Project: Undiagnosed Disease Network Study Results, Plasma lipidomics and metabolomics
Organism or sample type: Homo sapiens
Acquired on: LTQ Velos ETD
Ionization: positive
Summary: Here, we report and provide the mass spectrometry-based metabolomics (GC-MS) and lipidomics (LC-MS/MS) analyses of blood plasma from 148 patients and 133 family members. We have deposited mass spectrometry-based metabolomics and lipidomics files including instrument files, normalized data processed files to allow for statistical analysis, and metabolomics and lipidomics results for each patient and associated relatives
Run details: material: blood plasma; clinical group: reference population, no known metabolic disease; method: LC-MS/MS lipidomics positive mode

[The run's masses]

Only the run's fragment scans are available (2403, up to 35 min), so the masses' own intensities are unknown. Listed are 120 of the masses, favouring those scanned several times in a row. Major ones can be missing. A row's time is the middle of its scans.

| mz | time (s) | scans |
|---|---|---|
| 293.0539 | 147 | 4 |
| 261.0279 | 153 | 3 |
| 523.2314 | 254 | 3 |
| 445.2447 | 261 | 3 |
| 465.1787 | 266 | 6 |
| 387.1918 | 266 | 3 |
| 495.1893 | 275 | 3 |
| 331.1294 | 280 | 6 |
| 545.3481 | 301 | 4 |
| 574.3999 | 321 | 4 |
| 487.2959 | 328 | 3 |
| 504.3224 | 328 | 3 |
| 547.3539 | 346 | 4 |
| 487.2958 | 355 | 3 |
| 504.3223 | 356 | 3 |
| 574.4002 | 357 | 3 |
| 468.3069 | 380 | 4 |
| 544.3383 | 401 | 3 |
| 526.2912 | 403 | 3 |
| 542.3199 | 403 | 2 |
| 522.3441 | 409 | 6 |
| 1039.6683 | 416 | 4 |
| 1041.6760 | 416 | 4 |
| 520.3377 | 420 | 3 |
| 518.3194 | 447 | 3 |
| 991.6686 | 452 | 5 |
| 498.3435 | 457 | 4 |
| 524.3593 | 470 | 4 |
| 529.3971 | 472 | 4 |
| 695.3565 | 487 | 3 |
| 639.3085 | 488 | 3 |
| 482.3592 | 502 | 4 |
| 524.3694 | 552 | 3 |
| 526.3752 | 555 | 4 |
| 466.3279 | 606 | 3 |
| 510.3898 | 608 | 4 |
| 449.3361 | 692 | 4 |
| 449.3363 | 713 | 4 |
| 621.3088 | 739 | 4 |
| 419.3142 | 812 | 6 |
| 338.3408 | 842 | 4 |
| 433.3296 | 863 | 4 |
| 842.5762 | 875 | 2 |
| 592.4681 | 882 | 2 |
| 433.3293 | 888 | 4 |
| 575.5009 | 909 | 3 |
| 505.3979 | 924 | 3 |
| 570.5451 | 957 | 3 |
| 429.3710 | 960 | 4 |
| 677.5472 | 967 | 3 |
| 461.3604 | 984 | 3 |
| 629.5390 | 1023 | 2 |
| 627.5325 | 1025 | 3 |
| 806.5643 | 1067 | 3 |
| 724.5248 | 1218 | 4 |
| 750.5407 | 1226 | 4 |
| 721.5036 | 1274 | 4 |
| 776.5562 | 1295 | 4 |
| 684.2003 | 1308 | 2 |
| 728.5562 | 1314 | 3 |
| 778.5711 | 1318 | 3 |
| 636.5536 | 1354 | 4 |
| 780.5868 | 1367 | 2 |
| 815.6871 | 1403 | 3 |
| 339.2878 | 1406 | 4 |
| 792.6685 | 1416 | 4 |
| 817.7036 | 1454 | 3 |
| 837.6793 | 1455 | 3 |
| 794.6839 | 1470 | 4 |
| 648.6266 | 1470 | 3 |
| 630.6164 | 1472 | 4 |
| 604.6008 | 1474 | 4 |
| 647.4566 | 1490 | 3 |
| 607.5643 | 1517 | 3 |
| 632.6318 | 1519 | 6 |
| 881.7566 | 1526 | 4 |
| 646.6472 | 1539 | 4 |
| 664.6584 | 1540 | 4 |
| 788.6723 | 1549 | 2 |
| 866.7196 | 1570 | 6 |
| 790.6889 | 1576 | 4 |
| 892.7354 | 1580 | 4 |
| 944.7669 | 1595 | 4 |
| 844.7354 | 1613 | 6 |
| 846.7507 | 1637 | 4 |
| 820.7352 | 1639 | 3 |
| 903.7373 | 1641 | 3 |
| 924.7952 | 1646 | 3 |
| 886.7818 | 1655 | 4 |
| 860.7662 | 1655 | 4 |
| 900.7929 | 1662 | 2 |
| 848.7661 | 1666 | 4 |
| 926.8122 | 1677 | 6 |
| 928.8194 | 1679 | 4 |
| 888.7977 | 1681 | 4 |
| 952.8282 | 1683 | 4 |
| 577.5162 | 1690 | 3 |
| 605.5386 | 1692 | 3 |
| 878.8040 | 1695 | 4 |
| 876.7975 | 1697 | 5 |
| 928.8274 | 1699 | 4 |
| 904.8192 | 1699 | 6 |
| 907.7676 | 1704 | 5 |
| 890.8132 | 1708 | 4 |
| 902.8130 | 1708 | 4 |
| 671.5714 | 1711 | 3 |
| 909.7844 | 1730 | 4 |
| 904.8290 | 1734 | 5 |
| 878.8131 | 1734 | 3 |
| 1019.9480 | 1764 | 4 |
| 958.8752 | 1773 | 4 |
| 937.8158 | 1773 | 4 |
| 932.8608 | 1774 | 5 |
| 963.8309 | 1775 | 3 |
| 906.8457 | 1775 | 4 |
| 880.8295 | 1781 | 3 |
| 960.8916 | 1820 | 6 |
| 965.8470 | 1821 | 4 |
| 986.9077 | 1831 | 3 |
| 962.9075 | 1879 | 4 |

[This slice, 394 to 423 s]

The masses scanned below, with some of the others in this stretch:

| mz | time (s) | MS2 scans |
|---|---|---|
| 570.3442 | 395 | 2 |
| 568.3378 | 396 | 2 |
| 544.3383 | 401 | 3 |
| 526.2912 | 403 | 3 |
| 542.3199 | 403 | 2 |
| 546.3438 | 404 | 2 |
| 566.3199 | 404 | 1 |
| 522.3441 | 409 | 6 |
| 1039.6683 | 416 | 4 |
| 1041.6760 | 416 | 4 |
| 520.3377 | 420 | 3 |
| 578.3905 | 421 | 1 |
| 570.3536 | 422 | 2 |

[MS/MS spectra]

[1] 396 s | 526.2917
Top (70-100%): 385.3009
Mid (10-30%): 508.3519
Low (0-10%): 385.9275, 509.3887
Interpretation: Tentative composition C27H45NO7P+. This scan alone may not settle the call.

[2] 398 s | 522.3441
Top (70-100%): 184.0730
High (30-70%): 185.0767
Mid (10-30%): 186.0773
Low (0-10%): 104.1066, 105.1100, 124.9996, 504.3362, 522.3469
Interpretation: A weak lead: LPC 18:2, C26H50NO7P, [M+H]+. The selected precursor is its M+2 isotope peak.

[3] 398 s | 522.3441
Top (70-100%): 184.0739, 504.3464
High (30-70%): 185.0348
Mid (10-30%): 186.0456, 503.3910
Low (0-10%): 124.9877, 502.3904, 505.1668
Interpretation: Tentative composition C26H51NO7P+. The selected precursor is its M+2 isotope peak.

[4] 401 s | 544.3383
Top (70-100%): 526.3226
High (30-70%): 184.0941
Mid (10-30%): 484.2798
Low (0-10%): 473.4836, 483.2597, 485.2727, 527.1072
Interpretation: Tentative composition C28H51NO7P+. This scan alone may not settle the call.

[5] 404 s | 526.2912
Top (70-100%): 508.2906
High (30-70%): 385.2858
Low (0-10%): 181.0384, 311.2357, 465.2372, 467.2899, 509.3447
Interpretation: Tentative composition C30H36N7O2+. This scan alone may not settle the call.

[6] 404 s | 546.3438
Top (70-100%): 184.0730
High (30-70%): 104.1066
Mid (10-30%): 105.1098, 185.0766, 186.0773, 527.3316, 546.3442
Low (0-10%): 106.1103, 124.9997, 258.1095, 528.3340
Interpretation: Tentative composition C28H51NO7P+. The selected precursor is its M+2 isotope peak.

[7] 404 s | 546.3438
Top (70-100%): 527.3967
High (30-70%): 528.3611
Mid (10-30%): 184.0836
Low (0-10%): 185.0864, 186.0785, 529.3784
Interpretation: Tentative composition C28H51NO7P+. The selected precursor is its M+2 isotope peak.

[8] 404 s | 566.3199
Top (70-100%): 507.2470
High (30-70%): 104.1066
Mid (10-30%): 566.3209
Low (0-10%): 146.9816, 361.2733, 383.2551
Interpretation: Probably LPC 20:4, C28H50NO7P, as [M+Na]+.
Annotated peaks:
  m/z 566.3209 precursor
  m/z 507.2470 C25H41NaO7P+ loss of C3H9N
  m/z 104.1066 C5H14NO+

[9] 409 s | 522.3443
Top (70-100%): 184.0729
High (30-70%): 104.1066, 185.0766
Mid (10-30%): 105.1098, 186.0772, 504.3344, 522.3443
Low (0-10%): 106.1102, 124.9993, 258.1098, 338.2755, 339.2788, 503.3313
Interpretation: Probably LPC 18:2, C26H50NO7P, as [M+H]+. The selected precursor is its M+2 isotope peak.

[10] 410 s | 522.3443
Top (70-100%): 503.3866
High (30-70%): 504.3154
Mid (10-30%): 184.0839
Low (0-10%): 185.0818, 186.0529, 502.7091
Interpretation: The ion is C26H51NO7P+. The selected precursor is its M+2 isotope peak.

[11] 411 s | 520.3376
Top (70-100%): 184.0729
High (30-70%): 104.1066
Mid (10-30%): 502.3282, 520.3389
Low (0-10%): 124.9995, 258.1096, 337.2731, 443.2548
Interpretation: Fragments are those of a lysophosphatidylcholine. Mass fits LPC 18:2, C26H50NO7P, as [M+H]+. Double-bond position and branching are not determined.
Annotated peaks:
  m/z 520.3389 precursor
  m/z 502.3282 C26H49NO6P+ loss of H2O
  m/z 184.0729 C5H15NO4P+
  m/z 104.1066 C5H14NO+

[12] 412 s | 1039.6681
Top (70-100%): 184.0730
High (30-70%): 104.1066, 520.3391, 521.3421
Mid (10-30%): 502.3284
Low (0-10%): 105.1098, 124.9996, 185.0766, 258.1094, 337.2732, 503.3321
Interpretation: Comes out with scan 11, and together they fit one molecule, C26H50NO7P, as [M+H]+ there and [2M+H]+ here. The ion is then C52H101N2O14P2+.
Annotated peaks:
  m/z 184.0730 C5H15NO4P+
  m/z 104.1066 C5H14NO+

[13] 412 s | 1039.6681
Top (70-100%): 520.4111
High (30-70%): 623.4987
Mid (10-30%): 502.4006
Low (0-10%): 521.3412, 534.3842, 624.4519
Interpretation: Comes out with scan 11, and the two masses fit one molecule, C26H50NO7P, as [M+H]+ there and [2M+H]+ here. The ion is then C52H101N2O14P2+.

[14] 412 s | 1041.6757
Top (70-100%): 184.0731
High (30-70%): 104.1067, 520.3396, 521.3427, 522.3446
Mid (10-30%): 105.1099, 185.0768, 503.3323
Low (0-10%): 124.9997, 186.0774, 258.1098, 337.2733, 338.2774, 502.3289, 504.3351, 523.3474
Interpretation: Tentative composition C52H101N2O14P2+. The selected precursor is its M+2 isotope peak.

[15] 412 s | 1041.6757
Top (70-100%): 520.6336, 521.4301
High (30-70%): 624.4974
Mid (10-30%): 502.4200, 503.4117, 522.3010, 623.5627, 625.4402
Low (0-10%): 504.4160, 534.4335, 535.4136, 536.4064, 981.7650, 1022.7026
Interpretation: Tentative composition C52H101N2O14P2+. The selected precursor is its M+2 isotope peak.

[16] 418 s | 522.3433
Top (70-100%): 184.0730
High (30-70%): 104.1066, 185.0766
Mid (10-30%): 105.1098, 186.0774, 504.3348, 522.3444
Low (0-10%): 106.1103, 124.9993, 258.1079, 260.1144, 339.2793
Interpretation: Losses from the precursor: H2O to 504.3348. Fragments with one fitting formula: 104.1066 C5H14NO+.

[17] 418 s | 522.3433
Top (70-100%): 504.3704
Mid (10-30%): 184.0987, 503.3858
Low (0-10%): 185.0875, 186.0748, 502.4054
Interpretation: Tentative composition C26H51NO7P+. The selected precursor is its M+2 isotope peak.

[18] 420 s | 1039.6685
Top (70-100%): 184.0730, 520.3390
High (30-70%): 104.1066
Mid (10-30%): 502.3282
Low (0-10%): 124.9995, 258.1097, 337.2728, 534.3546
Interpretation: Appears at about the same time as scan 11, and together they fit one molecule, C26H50NO7P, as [M+H]+ there and [2M+H]+ here. That would make the ion C52H101N2O14P2+.
Annotated peaks:
  m/z 184.0730 C5H15NO4P+
  m/z 104.1066 C5H14NO+

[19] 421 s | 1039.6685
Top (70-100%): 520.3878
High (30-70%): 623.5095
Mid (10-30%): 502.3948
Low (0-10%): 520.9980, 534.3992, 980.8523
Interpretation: Comes out with scan 11, and together they fit one molecule, C26H50NO7P, as [M+H]+ there and [2M+H]+ here. That would make the ion C52H101N2O14P2+.

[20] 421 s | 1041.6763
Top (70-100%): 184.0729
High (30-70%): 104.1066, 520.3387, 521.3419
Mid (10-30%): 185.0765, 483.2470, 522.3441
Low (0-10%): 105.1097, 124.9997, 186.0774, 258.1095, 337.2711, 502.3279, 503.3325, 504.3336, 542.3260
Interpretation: Tentative composition C52H101N2O14P2+. The selected precursor is its M+2 isotope peak.

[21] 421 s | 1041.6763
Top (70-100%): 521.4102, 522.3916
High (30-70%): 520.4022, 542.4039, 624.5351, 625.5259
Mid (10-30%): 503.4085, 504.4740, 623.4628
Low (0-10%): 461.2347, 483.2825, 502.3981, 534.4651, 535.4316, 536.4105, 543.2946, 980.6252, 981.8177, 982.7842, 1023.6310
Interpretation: Tentative composition C52H101N2O14P2+. The selected precursor is its M+2 isotope peak.

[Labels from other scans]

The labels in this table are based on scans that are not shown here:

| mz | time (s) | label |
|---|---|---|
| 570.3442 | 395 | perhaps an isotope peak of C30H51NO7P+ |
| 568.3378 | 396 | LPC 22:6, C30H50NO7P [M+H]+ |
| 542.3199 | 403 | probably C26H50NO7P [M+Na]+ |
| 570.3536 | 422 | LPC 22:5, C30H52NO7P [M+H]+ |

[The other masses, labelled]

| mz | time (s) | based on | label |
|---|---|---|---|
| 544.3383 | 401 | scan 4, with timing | probably [M+H]+ of the molecule that gives 566.3199 (likely LPC 20:4) |
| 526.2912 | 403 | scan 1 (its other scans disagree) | tentatively C27H45NO7P+ |
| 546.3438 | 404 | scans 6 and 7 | perhaps an isotope peak of C28H51NO7P+ |
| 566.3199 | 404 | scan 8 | likely LPC 20:4, C28H50NO7P [M+Na]+ |
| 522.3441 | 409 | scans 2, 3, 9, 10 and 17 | perhaps an isotope peak of C26H51NO7P+ |
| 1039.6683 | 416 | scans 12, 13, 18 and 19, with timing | probably [2M+H]+ of the molecule that gives 520.3377 (LPC 18:2) |
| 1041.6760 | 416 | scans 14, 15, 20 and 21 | perhaps an isotope peak of C52H101N2O14P2+ |
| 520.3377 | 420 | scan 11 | LPC 18:2, C26H50NO7P [M+H]+ |
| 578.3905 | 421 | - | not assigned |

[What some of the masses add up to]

- At 404 s, 2 masses probably come from one molecule, likely LPC 20:4 (C28H50NO7P): 566.3199 [M+Na]+ and 544.3383 [M+H]+.
- At 420 s, 2 masses probably come from one molecule, LPC 18:2 (C26H50NO7P): 520.3377 [M+H]+ and 1039.6683 [2M+H]+.